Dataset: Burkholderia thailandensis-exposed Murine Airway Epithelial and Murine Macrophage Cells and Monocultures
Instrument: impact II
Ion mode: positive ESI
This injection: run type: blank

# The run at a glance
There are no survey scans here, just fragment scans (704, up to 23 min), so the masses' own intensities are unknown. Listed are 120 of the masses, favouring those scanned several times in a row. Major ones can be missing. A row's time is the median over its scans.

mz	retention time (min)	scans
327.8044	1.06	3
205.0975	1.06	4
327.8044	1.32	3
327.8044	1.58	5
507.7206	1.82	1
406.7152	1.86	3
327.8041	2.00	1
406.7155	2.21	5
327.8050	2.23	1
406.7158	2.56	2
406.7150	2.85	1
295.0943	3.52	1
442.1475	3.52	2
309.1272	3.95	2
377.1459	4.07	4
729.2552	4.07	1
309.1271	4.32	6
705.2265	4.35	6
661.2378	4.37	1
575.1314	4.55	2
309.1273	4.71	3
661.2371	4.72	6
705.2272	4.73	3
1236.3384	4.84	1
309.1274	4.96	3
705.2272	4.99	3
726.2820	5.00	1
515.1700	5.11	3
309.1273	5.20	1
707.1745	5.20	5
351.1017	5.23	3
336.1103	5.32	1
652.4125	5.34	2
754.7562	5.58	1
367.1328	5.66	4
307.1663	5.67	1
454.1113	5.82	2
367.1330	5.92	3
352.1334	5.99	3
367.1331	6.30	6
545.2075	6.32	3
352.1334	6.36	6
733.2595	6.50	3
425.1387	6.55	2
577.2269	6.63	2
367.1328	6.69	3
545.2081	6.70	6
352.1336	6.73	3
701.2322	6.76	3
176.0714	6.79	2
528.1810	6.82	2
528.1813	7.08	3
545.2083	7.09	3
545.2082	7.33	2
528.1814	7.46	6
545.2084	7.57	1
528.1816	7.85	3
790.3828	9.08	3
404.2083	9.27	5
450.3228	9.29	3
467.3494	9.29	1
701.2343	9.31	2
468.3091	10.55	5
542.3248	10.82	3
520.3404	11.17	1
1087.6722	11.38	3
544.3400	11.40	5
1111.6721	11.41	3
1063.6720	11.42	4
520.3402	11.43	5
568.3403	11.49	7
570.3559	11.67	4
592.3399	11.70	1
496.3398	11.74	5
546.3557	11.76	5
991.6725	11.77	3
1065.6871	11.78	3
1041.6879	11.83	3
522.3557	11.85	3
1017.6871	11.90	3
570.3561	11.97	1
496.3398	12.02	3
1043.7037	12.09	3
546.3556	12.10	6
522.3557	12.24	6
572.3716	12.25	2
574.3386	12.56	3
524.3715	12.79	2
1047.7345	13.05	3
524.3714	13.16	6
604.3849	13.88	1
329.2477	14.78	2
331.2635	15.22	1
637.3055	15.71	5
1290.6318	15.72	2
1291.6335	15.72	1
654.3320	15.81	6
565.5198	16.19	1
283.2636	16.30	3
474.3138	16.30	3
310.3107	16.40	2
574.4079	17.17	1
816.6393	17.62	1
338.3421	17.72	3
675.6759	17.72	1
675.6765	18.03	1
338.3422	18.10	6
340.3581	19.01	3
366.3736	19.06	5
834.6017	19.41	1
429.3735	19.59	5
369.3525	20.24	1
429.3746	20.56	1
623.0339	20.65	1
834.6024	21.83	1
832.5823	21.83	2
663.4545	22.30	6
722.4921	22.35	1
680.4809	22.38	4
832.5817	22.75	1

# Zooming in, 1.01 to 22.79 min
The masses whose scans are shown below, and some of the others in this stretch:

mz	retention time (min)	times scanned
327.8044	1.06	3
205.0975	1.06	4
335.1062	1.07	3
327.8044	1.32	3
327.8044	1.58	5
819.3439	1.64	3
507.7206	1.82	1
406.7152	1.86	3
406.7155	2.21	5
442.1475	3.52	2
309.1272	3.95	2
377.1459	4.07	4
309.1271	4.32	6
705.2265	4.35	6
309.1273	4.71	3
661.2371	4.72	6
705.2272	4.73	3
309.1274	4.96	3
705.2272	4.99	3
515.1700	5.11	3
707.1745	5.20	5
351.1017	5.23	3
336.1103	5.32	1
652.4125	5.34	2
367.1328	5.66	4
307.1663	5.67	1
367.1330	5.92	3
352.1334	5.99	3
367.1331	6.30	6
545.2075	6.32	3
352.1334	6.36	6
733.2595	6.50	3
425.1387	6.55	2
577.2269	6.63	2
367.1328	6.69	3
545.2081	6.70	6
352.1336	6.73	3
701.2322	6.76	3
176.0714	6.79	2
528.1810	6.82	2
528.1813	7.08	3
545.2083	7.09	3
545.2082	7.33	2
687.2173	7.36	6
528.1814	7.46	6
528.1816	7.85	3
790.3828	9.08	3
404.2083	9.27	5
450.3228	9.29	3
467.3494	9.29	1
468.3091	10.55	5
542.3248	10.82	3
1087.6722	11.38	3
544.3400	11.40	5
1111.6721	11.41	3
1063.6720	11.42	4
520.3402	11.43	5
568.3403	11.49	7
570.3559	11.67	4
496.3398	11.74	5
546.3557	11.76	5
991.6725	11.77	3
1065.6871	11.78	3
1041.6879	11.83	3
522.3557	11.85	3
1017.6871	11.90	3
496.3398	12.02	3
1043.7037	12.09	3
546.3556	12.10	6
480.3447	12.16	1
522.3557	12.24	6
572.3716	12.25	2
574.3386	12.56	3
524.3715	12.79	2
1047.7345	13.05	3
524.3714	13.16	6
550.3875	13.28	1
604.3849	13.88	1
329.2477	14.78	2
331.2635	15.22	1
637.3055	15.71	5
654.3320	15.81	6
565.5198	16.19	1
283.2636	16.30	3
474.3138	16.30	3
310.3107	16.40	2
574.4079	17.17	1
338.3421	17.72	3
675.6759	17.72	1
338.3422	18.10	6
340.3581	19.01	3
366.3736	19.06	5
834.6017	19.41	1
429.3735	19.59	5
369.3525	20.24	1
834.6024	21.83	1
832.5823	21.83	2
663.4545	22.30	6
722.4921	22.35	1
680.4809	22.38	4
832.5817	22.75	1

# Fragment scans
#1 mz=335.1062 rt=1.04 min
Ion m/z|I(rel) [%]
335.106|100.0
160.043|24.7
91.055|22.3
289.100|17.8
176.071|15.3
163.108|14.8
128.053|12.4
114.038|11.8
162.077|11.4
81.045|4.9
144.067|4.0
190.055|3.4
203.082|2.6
[M+H]+ of C16H18N2O4S; a weak lead is Penicillin G, CC1(C)SC2C(NC(=O)Cc3ccccc3)C(=O)N2C1C(=O)O or something close to it. Estimated probability 0.69. Class: Peptidomimetics.
Annotated peaks: 81.045 C4H5N2+; 91.055 C7H7+; 114.038 C5H8NS+; 128.053 C6H10NS+; 144.067 C6H10NO3+; 160.043 C6H10NO2S+; 162.077 C6H12NO4+; 176.071 C10H10NO2+; 203.082 C11H11N2O2+; 335.106 C16H19N2O4S+ precursor

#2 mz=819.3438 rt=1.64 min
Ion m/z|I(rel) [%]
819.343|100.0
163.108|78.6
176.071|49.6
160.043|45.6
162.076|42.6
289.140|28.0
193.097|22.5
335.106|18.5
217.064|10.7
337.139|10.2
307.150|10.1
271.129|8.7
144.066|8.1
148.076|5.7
Low-mass fragments fit 163.108 C6H15N2O3+, 144.066 C6H10NO3+.

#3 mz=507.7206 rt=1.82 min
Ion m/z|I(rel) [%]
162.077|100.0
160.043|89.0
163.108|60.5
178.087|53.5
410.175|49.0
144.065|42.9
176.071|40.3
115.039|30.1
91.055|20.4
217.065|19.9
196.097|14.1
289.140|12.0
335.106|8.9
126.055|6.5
Low-mass fragments fit 163.108 C6H15N2O3+, 144.065 C6H10NO3+, 126.055 C6H8NO2+, 115.039 C5H7O3+, 91.055 C7H7+. Possible markers: 91.055 (benzyl or tropylium).

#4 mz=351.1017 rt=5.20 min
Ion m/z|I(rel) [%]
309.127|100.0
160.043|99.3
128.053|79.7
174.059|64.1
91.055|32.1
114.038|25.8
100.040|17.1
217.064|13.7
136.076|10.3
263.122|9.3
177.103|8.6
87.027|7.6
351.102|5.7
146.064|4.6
Ion formula C16H19N2O5S+; adduct and structure open. Estimated probability 0.98.
Annotated peaks: 87.027 C4H7S+; 91.055 C7H7+; 100.040 C4H6NO2+; 114.038 C5H8NS+; 128.053 C6H10NS+; 136.076 C8H10NO+; 146.064 C6H12NOS+; 160.043 C6H10NO2S+; 174.059 C7H12NO2S+; 177.103 C10H13N2O+; 217.064 C8H13N2O3S+; 263.122 C14H19N2OS+; 351.102 C16H19N2O5S+ precursor

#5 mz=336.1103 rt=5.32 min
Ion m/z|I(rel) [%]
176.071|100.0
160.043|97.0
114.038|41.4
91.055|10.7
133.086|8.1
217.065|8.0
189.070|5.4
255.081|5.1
Ion formula probably C16H19N2O4S+. What was isolated is the M+1 isotope of that ion. Estimated probability 0.72.

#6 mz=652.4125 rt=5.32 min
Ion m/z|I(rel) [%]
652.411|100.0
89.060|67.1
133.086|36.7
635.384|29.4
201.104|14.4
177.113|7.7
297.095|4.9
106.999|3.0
[M+NH4]+ of C28H58O15, probably HO-PEG14-OH, OCCOCCOCCOCCOCCOCCOCCOCCOCCOCCOCCOCCOCCOCCO. Estimated probability 0.73. Class: Organooxygen compounds.
Annotated peaks: 89.060 C4H9O2+; 133.086 C6H13O3+; 177.113 C8H17O4+; 635.384 C28H59O15+; 652.411 C28H62NO15+ precursor
Candidates for C28H58O15 [M+NH4]+, with the chance of each: 73% HO-PEG14-OH, OCCOCCOCCOCCOCCOCCOCCOCCOCCOCCOCCOCCOCCOCCO; 27% not listed

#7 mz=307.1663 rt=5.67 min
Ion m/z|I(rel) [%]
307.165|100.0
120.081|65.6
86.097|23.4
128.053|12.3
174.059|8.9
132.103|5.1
Ion formula probably C16H23N2O4+. Estimated probability 0.73. Class: Carboxylic acids and derivatives.
Annotated peaks: 86.097 C5H12N+; 120.081 C8H10N+; 307.165 C16H23N2O4+ precursor

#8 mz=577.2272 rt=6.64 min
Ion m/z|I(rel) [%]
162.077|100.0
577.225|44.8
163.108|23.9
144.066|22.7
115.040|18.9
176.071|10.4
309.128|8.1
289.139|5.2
Tentative formulas, best first: C28H34N4NaO8+, score 0.09. Low-mass fragments fit 163.108 C6H15N2O3+, 162.077 C6H12NO4+, 144.066 C6H10NO3+, 115.040 C5H7O3+.

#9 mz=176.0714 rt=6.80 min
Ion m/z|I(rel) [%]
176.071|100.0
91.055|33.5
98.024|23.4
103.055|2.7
Ion C10H10NO2+, likely [M+H]+ of C10H9NO2; structure open. Estimated probability 1.00.
Annotated peaks: 91.055 C7H7+; 98.024 C4H4NO2+; 103.055 C8H7+; 176.071 C10H10NO2+ precursor
Candidates for C10H9NO2 [M+H]+, with the chance of each: 14% 2-benzyl-1,3-oxazol-4-ol, Oc1coc(Cc2ccccc2)n1; 6% 5-benzyl-1,2-oxazol-3-one, O=c1cc(Cc2ccccc2)o[nH]1; 80% not listed

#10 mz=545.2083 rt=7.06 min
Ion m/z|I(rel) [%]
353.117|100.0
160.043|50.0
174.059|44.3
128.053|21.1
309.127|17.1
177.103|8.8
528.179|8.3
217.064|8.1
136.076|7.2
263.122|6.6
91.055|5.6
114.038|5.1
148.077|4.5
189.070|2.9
Tentative formulas, best first: C26H33N4O7S+, score 0.15. Low-mass fragments fit 136.076 C8H10NO+, 91.055 C7H7+.

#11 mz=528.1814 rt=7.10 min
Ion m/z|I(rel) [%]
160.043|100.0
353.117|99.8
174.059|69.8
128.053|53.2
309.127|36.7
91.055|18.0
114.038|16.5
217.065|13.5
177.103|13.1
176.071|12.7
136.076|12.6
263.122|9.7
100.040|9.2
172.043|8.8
Ion C26H30N3O7S+, likely [M+H]+ of C26H29N3O7S; structure open. Estimated probability 0.94. Class: Peptidomimetics.
Annotated peaks: 91.055 C7H7+; 100.040 C4H6NO2+; 114.038 C5H8NS+; 128.053 C6H10NS+; 136.076 C8H10NO+; 160.043 C6H10NO2S+; 172.043 C7H10NO2S+; 174.059 C7H12NO2S+; 176.071 C10H10NO2+; 177.103 C10H13N2O+; 263.122 C14H19N2OS+; 353.117 C16H21N2O5S+
Candidates for C26H29N3O7S [M+H]+, with the chance of each: 19% CC1(C)SC(C(NC(=O)Cc2ccccc2)C(=O)O)N(C(=O)CNC(=O)Cc2ccccc2)C1C(=O)O; 81% not listed

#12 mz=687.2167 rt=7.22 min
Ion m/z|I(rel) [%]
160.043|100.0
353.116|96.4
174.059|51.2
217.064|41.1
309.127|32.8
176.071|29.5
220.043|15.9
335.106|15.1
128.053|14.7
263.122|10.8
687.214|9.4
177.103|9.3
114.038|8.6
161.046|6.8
[M+H]+ of C32H38N4O9S2; a weak lead is CC1(C)SC(C(NC(=O)Cc2ccccc2)C(=O)N2C(C(NC(=O)Cc3ccccc3)C(=O)O)SC(C)(C)C2C(=O)O)NC1C(=O)O or something close to it. Estimated probability 0.52.
Annotated peaks: 114.038 C5H8NS+; 128.053 C6H10NS+; 160.043 C6H10NO2S+; 174.059 C7H12NO2S+; 176.071 C10H10NO2+; 177.103 C10H13N2O+; 217.064 C8H13N2O3S+; 220.043 C11H10NO2S+; 263.122 C14H19N2OS+; 687.214 C32H39N4O9S2+ precursor

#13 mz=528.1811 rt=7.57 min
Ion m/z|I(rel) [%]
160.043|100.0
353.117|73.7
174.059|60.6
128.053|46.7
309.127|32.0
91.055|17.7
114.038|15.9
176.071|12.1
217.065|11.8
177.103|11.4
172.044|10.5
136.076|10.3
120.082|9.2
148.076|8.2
Ion C26H30N3O7S+, likely [M+H]+ of C26H29N3O7S; structure open. Estimated probability 0.94. Class: Peptidomimetics.
Annotated peaks: 91.055 C7H7+; 114.038 C5H8NS+; 120.082 C8H10N+; 128.053 C6H10NS+; 136.076 C8H10NO+; 148.076 C9H10NO+; 160.043 C6H10NO2S+; 172.044 C7H10NO2S+; 174.059 C7H12NO2S+; 176.071 C10H10NO2+; 177.103 C10H13N2O+
Candidates for C26H29N3O7S [M+H]+, with the chance of each: 19% CC1(C)SC(C(NC(=O)Cc2ccccc2)C(=O)O)N(C(=O)CNC(=O)Cc2ccccc2)C1C(=O)O; 81% not listed

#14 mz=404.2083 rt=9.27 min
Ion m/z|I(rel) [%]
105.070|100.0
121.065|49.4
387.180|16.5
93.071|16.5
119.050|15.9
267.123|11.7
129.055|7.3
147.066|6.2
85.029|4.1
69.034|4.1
Ion C22H30NO6+, likely [M+NH4]+ of C22H26O6; structure open. Estimated probability 0.95.
Annotated peaks: 69.034 C4H5O+; 85.029 C4H5O2+; 93.071 C7H9+; 105.070 C8H9+; 119.050 C8H7O+; 121.065 C8H9O+; 129.055 C6H9O3+; 147.066 C6H11O4+; 267.123 C14H19O5+; 387.180 C22H27O6+
Candidates for C22H26O6 [M+NH4]+, with the chance of each: 47% Cc1ccc(C2OC3COC(c4ccc(C)cc4)OC3C(C(O)CO)O2)cc1; 9% Cc1ccc(C2OCC(C(O)C(O)C3COC(c4ccc(C)cc4)O3)O2)cc1; 4% Cc1ccccc1C1OC2COC(c3ccccc3C)OC2C(C(O)CO)O1; 3% Cc1ccc(C2OCC(C3OC(c4ccc(C)cc4)OC3C(O)CO)O2)cc1; 37% not listed

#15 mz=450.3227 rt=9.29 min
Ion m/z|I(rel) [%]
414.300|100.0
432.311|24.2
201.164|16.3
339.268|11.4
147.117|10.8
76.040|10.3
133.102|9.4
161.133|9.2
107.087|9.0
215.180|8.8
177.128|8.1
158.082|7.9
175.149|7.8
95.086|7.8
Tentative: Glycoursodeoxycholic acid (C26H43NO5, [M+H]+), CC(CCC(=O)NCC(=O)O)C1CCC2C3C(O)CC4CC(O)CCC4(C)C3CCC12C, or a close isomer. The spectrum does not separate it from glycodeoxycholic acid (CC(CCC(=O)NCC(=O)O)C1CCC2C3CCC4CC(O)CCC4(C)C3CC(O)C12C). Class: Lipids and lipid-like molecules / Steroids and steroid derivatives.
Annotated peaks: 76.040 C2H6NO2+; 95.086 C7H11+; 107.087 C8H11+; 133.102 C10H13+; 147.117 C11H15+; 158.082 C7H12NO3+; 161.133 C12H17+; 175.149 C13H19+; 177.128 C12H17O+; 201.164 C15H21+; 215.180 C16H23+; 339.268 C24H35O+; 414.300 C26H40NO3+; 432.311 C26H42NO4+

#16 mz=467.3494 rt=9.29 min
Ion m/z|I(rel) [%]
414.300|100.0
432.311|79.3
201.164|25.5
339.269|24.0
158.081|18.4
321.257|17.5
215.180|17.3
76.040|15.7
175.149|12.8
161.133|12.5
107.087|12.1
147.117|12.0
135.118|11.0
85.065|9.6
Elutes with scan 15, and together they fit one molecule, C26H43NO5, as [M+H]+ there and [M+NH4]+ here. Glycoursodeoxycholic acid, CC(CCC(=O)NCC(=O)O)C1CCC2C3C(O)CC4CC(O)CCC4(C)C3CCC12C or a close isomer (C26H43NO5, [M+NH4]+). Estimated probability 0.96. Class: Steroids and steroid derivatives.
Annotated peaks: 76.040 C2H6NO2+; 85.065 C5H9O+; 107.087 C8H11+; 135.118 C10H15+; 147.117 C11H15+; 158.081 C7H12NO3+; 161.133 C12H17+; 175.149 C13H19+; 201.164 C15H21+; 215.180 C16H23+; 321.257 C24H33+; 339.269 C24H35O+; 414.300 C26H40NO3+; 432.311 C26H42NO4+
Candidates for C26H43NO5 [M+NH4]+, with the chance of each: 30% Glycoursodeoxycholic acid, CC(CCC(=O)NCC(=O)O)C1CCC2C3C(O)CC4CC(O)CCC4(C)C3CCC12C; 12% glycodeoxycholic acid, CC(CCC(=O)NCC(=O)O)C1CCC2C3CCC4CC(O)CCC4(C)C3CC(O)C12C; 6% Glycohyodeoxycholic acid, CC(CCC(=O)NCC(=O)O)C1CCC2C3CC(O)C4CC(O)CCC4(C)C3CCC12C; 52% not listed

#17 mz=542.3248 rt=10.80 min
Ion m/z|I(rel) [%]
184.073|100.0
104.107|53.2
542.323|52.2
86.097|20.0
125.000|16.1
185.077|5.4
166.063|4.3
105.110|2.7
Level 3: LPC 20:5 | C28H48NO7P | [M+H]+.
Annotated peaks: 86.097 C5H12N+; 104.107 C5H14NO+; 125.000 C2H6O4P+; 166.063 C5H13NO3P+; 184.073 C5H15NO4P+; 542.323 C28H49NO7P+ precursor

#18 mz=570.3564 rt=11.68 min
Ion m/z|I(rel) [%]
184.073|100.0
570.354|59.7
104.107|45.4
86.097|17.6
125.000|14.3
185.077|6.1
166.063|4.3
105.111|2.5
[M+H]+ of LPC 22:5, C30H52NO7P (rule-based lipid annotation). Double-bond position and branching are not determined.
Annotated peaks: 86.097 C5H12N+; 104.107 C5H14NO+; 125.000 C2H6O4P+; 166.063 C5H13NO3P+; 184.073 C5H15NO4P+; 570.354 C30H53NO7P+ precursor

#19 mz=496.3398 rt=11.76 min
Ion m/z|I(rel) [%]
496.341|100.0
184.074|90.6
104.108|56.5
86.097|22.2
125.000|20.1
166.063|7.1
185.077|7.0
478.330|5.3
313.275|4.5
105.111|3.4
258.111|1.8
Lipid: LPC 16:0 (C24H50NO7P, [M+H]+).
Annotated peaks: 86.097 C5H12N+; 104.108 C5H14NO+; 125.000 C2H6O4P+; 166.063 C5H13NO3P+; 184.074 C5H15NO4P+; 313.275 C19H37O3+; 478.330 C24H49NO6P+; 496.341 C24H51NO7P+ precursor

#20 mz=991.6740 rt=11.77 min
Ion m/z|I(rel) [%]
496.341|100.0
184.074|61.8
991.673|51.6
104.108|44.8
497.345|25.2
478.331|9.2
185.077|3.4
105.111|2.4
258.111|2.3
Comes out with scan 19, and the two masses fit one molecule, C24H50NO7P, as [M+H]+ there and [2M+H]+ here. The ion is then C48H101N2O14P2+.
Annotated peaks: 104.108 C5H14NO+; 184.074 C5H15NO4P+; 478.331 C24H49NO6P+; 496.341 C24H51NO7P+; 991.673 C48H101N2O14P2+ precursor

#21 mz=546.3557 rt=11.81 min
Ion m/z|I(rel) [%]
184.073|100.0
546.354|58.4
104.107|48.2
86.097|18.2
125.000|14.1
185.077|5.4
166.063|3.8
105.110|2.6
Level 3: LPC 20:3 | C28H52NO7P | [M+H]+.
Annotated peaks: 86.097 C5H12N+; 104.107 C5H14NO+; 125.000 C2H6O4P+; 184.073 C5H15NO4P+; 546.354 C28H53NO7P+ precursor

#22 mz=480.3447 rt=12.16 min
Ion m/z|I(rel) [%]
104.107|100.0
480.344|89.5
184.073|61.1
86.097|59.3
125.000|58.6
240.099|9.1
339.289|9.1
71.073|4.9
Ion formula C24H51NO6P+; adduct and structure open. Estimated probability 1.00. Class: Glycerophospholipids.
Annotated peaks: 86.097 C5H12N+; 104.107 C5H14NO+; 125.000 C2H6O4P+; 184.073 C5H15NO4P+; 240.099 C8H19NO5P+; 339.289 C21H39O3+; 480.344 C24H51NO6P+ precursor

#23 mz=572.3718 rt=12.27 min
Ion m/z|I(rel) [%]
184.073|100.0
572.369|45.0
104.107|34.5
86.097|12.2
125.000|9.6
Tentatively the lipid LPC 22:4 (C30H54NO7P, [M+H]+). Estimated probability 0.52.
Annotated peaks: 86.097 C5H12N+; 104.107 C5H14NO+; 125.000 C2H6O4P+; 184.073 C5H15NO4P+; 572.369 C30H55NO7P+ precursor

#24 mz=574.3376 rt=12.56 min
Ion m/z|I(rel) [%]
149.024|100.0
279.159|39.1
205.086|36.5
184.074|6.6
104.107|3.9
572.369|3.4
Tentative formulas, best first: C32H48NO8+, score 0.75. Under C32H48NO8+: fragments: 279.159 C16H23O4+, 205.086 C12H13O3+, 149.024 C8H5O3+.

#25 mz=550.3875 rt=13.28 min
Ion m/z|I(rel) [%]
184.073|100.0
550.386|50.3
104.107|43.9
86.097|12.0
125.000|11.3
Fragments are those of a lysophosphatidylcholine. Mass fits LPC 20:1, C28H56NO7P, as [M+H]+.
Annotated peaks: 86.097 C5H12N+; 104.107 C5H14NO+; 125.000 C2H6O4P+; 184.073 C5H15NO4P+; 550.386 C28H57NO7P+ precursor

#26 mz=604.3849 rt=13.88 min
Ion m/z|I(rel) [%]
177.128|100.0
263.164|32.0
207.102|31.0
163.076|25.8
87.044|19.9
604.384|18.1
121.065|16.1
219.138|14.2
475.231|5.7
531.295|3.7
[M+NH4]+ of C34H50O8, probably Cc1cc(CCC(=O)OCCOCCOCCOC(=O)CCc2cc(C)c(O)c(C(C)(C)C)c2)cc(C(C)(C)C)c1O. Estimated probability 0.84. Class: Benzene and substituted derivatives.
Annotated peaks: 87.044 C4H7O2+; 121.065 C8H9O+; 163.076 C10H11O2+; 177.128 C12H17O+; 207.102 C12H15O3+; 219.138 C14H19O2+; 263.164 C16H23O3+; 604.384 C34H54NO8+ precursor
Candidates for C34H50O8 [M+NH4]+, with the chance of each: 84% Cc1cc(CCC(=O)OCCOCCOCCOC(=O)CCc2cc(C)c(O)c(C(C)(C)C)c2)cc(C(C)(C)C)c1O; 16% not listed

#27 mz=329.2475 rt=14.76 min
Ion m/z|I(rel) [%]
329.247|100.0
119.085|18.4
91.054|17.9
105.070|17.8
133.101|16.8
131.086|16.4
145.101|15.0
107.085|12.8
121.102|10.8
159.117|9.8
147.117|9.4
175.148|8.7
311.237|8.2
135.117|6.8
Ion formula C22H33O2+; adduct and structure open. Estimated probability 1.00.
Annotated peaks: 91.054 C7H7+; 105.070 C8H9+; 107.085 C8H11+; 119.085 C9H11+; 121.102 C9H13+; 131.086 C10H11+; 133.101 C10H13+; 135.117 C10H15+; 145.101 C11H13+; 147.117 C11H15+; 159.117 C12H15+; 175.148 C13H19+; 311.237 C22H31O+; 329.247 C22H33O2+ precursor

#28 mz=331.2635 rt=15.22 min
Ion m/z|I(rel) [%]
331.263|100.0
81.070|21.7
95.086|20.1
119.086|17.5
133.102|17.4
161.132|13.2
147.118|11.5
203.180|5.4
Ion formula C22H35O2+; adduct and structure open. Estimated probability 1.00. Class: Fatty Acyls.
Annotated peaks: 81.070 C6H9+; 95.086 C7H11+; 119.086 C9H11+; 133.102 C10H13+; 147.118 C11H15+; 161.132 C12H17+; 203.180 C15H23+; 331.263 C22H35O2+ precursor

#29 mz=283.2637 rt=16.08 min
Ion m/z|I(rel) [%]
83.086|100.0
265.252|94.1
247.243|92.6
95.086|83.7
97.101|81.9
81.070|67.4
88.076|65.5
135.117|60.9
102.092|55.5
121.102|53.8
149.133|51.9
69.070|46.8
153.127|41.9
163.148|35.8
Ion C18H35O2+, likely [M+H]+ of C18H34O2; structure open. Estimated probability 0.85. Class: Fatty Acyls.
Annotated peaks: 69.070 C5H9+; 81.070 C6H9+; 83.086 C6H11+; 95.086 C7H11+; 97.101 C7H13+; 121.102 C9H13+; 135.117 C10H15+; 149.133 C11H17+; 153.127 C10H17O+; 247.243 C18H31+; 265.252 C18H33O+

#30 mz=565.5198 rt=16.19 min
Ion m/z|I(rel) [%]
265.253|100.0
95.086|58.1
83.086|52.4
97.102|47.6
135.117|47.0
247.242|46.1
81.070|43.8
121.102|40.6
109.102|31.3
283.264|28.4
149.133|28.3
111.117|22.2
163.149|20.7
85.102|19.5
Ion formula C36H69O4+; adduct and structure open. Estimated probability 1.00.
Annotated peaks: 81.070 C6H9+; 83.086 C6H11+; 85.102 C6H13+; 95.086 C7H11+; 97.102 C7H13+; 109.102 C8H13+; 111.117 C8H15+; 121.102 C9H13+; 135.117 C10H15+; 149.133 C11H17+; 163.149 C12H19+; 247.242 C18H31+; 265.253 C18H33O+; 283.264 C18H35O2+

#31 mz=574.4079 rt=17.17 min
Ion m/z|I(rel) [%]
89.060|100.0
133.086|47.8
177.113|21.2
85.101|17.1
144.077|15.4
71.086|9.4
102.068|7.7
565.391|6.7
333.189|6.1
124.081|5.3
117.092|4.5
Tentative formulas, best first: C29H56N3O8+, score 0.11. Low-mass fragments fit 144.077 C5H10N3O2+, 89.060 C4H9O2+, 85.101 C6H13+, 71.086 C5H11+. Possible markers: 89.060 (polyethylene glycol unit).

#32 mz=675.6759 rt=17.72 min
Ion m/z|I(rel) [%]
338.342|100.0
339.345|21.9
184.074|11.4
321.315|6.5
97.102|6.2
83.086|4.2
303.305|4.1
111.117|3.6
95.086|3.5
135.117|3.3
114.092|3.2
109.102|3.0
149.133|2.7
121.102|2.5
Ion formula C44H87N2O2+; adduct and structure open. Estimated probability 0.99. Class: Fatty Acyls.
Annotated peaks: 83.086 C6H11+; 97.102 C7H13+; 303.305 C22H39+; 321.315 C22H41O+; 338.342 C22H44NO+

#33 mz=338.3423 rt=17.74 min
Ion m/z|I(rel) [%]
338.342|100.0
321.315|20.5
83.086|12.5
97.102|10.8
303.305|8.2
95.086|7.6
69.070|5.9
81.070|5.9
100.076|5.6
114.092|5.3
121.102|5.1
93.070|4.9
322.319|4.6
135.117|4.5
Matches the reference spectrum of FA 22:1 amide: C22H43NO, ion [M+H]+. Class: fatty acid amide.
Annotated peaks: 81.070 C6H9+; 83.086 C6H11+; 93.070 C7H9+; 95.086 C7H11+; 97.102 C7H13+; 100.076 C5H10NO+; 114.092 C6H12NO+; 121.102 C9H13+; 135.117 C10H15+; 303.305 C22H39+; 321.315 C22H41O+; 338.342 C22H44NO+ precursor

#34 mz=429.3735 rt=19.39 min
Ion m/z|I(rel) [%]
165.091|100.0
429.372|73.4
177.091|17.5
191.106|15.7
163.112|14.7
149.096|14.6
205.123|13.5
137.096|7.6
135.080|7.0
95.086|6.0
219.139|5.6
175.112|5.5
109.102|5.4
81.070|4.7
Ion formula C29H49O2+; adduct and structure open. Estimated probability 0.98. Class: Prenol lipids.
Annotated peaks: 81.070 C6H9+; 95.086 C7H11+; 109.102 C8H13+; 135.080 C9H11O+; 137.096 C9H13O+; 149.096 C10H13O+; 163.112 C11H15O+; 165.091 C10H13O2+; 175.112 C12H15O+; 177.091 C11H13O2+; 191.106 C12H15O2+; 205.123 C13H17O2+; 219.139 C14H19O2+; 429.372 C29H49O2+ precursor

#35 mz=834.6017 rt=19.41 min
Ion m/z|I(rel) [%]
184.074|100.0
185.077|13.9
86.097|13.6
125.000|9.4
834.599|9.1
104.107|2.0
[M+H]+ of PC 40:6, C48H84NO8P (rule-based lipid annotation).
Annotated peaks: 86.097 C5H12N+; 125.000 C2H6O4P+; 184.074 C5H15NO4P+; 834.599 C48H85NO8P+ precursor

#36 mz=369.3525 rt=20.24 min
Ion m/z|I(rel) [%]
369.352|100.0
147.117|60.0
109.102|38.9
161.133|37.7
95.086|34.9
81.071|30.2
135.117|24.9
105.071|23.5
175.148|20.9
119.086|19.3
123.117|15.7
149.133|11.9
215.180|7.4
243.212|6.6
Ion formula C27H45+; adduct and structure open. Estimated probability 1.00. Class: Steroids and steroid derivatives.
Annotated peaks: 81.071 C6H9+; 95.086 C7H11+; 105.071 C8H9+; 109.102 C8H13+; 119.086 C9H11+; 123.117 C9H15+; 135.117 C10H15+; 147.117 C11H15+; 149.133 C11H17+; 161.133 C12H17+; 175.148 C13H19+; 215.180 C16H23+; 243.212 C18H27+; 369.352 C27H45+ precursor

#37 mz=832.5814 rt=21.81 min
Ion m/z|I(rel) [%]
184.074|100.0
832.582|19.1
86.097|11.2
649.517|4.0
Ion C48H83NO8P+, likely [M+H]+ of C48H82NO8P; structure open. Estimated probability 0.98. Class: Glycerophospholipids.
Annotated peaks: 86.097 C5H12N+; 184.074 C5H15NO4P+; 649.517 C36H74O7P+; 832.582 C48H83NO8P+ precursor

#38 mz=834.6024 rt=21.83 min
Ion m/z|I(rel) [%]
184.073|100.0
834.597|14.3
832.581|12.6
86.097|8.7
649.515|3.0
Ion C48H85NO8P+, likely [M+H]+ of C48H84NO8P; structure open. Estimated probability 0.93. Class: Glycerophospholipids.
Annotated peaks: 86.097 C5H12N+; 184.073 C5H15NO4P+; 834.597 C48H85NO8P+ precursor

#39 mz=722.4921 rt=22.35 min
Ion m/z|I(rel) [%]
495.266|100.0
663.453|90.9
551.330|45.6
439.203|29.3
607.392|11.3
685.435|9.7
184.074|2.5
Tentative formulas, best first: C44H69NO5P+, score 0.08.

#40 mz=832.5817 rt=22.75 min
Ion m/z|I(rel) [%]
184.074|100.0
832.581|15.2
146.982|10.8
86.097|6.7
Ion C48H83NO8P+, likely [M+H]+ of C48H82NO8P; structure open. Estimated probability 0.98. Class: Glycerophospholipids.
Annotated peaks: 86.097 C5H12N+; 184.074 C5H15NO4P+; 832.581 C48H83NO8P+ precursor

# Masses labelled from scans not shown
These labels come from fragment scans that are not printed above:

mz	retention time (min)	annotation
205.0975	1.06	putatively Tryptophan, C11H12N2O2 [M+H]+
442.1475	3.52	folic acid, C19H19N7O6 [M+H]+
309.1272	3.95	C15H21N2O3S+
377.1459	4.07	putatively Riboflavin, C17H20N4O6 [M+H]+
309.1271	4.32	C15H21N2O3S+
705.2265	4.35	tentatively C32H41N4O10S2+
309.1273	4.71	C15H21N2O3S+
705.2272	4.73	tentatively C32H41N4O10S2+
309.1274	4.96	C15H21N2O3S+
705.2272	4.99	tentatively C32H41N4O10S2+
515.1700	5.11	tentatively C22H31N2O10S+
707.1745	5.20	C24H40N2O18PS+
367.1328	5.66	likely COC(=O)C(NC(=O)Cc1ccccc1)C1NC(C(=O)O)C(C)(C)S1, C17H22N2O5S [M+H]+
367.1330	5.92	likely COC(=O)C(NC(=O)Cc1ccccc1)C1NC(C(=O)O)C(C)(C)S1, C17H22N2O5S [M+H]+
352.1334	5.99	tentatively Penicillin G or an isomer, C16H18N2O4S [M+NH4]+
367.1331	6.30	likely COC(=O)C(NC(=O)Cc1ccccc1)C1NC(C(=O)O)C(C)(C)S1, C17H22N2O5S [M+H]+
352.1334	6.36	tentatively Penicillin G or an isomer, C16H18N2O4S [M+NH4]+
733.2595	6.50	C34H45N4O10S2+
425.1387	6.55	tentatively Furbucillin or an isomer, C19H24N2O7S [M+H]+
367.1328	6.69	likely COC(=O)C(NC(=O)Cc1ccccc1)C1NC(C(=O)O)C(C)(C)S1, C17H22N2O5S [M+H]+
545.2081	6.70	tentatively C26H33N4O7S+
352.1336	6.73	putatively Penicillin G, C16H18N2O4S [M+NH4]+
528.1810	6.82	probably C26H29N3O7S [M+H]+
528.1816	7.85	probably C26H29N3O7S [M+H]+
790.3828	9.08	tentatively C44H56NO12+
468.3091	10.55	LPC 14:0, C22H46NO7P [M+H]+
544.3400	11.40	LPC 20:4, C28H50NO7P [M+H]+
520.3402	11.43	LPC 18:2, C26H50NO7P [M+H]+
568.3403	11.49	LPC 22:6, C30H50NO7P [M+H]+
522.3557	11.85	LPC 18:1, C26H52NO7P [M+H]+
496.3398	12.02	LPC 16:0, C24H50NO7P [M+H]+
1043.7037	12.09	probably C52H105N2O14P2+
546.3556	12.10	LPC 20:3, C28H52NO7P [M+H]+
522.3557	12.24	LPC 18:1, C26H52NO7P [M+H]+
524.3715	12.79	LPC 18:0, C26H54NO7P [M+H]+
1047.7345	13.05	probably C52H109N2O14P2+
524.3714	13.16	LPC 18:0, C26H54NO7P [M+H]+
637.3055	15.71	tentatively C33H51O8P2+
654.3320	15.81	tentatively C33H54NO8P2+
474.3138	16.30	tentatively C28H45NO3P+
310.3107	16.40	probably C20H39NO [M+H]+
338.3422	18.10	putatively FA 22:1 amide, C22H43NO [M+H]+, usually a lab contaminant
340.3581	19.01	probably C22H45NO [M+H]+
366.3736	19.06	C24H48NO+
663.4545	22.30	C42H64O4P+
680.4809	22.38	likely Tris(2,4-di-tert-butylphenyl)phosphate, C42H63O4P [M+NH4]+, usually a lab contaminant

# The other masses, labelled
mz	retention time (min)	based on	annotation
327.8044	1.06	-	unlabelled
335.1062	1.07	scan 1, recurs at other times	tentatively Penicillin G or an isomer, C16H18N2O4S [M+H]+ (perhaps background, or a peak's tail)
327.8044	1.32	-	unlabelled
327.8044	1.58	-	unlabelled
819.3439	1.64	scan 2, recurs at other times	unlabelled (perhaps background, or a peak's tail)
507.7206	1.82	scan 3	unlabelled
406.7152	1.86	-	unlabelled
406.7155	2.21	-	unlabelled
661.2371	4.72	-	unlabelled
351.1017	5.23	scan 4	C16H19N2O5S+
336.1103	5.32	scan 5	perhaps an isotope peak of C16H19N2O4S+
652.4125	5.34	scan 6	likely HO-PEG14-OH, C28H58O15 [M+NH4]+, usually a lab contaminant
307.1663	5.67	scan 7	tentatively C16H23N2O4+
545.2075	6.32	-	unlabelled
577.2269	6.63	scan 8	unlabelled
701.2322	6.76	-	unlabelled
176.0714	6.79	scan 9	probably C10H9NO2 [M+H]+
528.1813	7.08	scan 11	probably C26H29N3O7S [M+H]+
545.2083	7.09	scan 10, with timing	probably [M+NH4]+ of the molecule that gives 528.1813 (C26H29N3O7S)
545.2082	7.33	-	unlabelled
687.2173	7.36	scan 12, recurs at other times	tentatively CC1(C)SC(C(NC(=O)Cc2ccccc2)C(=O)N2C(C(NC(=O)Cc3ccccc3)C(=O)O)SC(C)(C)C2C(=O)O)NC1C(=O)O or an isomer, C32H38N4O9S2 [M+H]+ (perhaps background, or a peak's tail)
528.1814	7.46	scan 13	probably C26H29N3O7S [M+H]+
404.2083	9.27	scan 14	probably C22H26O6 [M+NH4]+
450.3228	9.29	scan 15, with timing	probably [M+H]+ of the molecule that gives 467.3494 (Glycoursodeoxycholic acid or an isomer)
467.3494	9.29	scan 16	Glycoursodeoxycholic acid or an isomer, C26H43NO5 [M+NH4]+
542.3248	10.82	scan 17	LPC 20:5, C28H48NO7P [M+H]+
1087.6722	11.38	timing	probably [2M+H]+ of the molecule that gives 544.3400 (LPC 20:4)
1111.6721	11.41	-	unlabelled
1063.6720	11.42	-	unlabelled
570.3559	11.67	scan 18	LPC 22:5, C30H52NO7P [M+H]+
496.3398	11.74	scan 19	LPC 16:0, C24H50NO7P [M+H]+
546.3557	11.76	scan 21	LPC 20:3, C28H52NO7P [M+H]+
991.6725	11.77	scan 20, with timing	probably [2M+H]+ of the molecule that gives 496.3398 (LPC 16:0)
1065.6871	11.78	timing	probably [2M+Na]+ of the molecule that gives 522.3557 (LPC 18:1)
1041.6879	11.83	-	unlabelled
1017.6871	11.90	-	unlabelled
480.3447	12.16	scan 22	C24H51NO6P+
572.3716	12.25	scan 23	tentatively LPC 22:4, C30H54NO7P [M+H]+
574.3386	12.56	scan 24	unlabelled
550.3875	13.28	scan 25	LPC 20:1, C28H56NO7P [M+H]+
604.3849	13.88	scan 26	likely Cc1cc(CCC(=O)OCCOCCOCCOC(=O)CCc2cc(C)c(O)c(C(C)(C)C)c2)cc(C(C)(C)C)c1O, C34H50O8 [M+NH4]+, usually a lab contaminant
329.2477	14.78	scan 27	C22H33O2+
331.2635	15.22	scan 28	C22H35O2+
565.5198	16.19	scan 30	C36H69O4+
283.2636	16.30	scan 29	probably C18H34O2 [M+H]+
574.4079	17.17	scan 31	unlabelled
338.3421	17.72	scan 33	putatively FA 22:1 amide, C22H43NO [M+H]+, usually a lab contaminant
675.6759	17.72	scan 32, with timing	probably [2M+H]+ of the molecule that gives 338.3421 (putatively FA 22:1 amide), usually a lab contaminant
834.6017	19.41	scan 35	PC 40:6, C48H84NO8P [M+H]+
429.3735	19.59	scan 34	C29H49O2+
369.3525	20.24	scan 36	C27H45+
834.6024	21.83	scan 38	probably C48H84NO8P [M+H]+
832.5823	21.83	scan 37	probably C48H82NO8P [M+H]+
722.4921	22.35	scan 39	unlabelled
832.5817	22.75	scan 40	probably C48H82NO8P [M+H]+

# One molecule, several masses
- At 7.08 min, 2 masses probably come from one molecule, C26H29N3O7S: 528.1813 [M+H]+ and 545.2083 [M+NH4]+.
- At 9.29 min, 2 masses probably come from one molecule, Glycoursodeoxycholic acid or an isomer (C26H43NO5): 467.3494 [M+NH4]+ and 450.3228 [M+H]+.
- At 11.40 min, 2 masses probably come from one molecule, LPC 20:4 (C28H50NO7P): 544.3400 [M+H]+ and 1087.6722 [2M+H]+.
- At 11.74 min, 2 masses probably come from one molecule, LPC 16:0 (C24H50NO7P): 496.3398 [M+H]+ and 991.6725 [2M+H]+.
- At 11.85 min, 2 masses probably come from one molecule, LPC 18:1 (C26H52NO7P): 522.3557 [M+H]+ and 1065.6871 [2M+Na]+.
- At 17.72 min, 2 masses probably come from one molecule, putatively FA 22:1 amide (C22H43NO), usually a lab contaminant: 338.3421 [M+H]+ and 675.6759 [2M+H]+.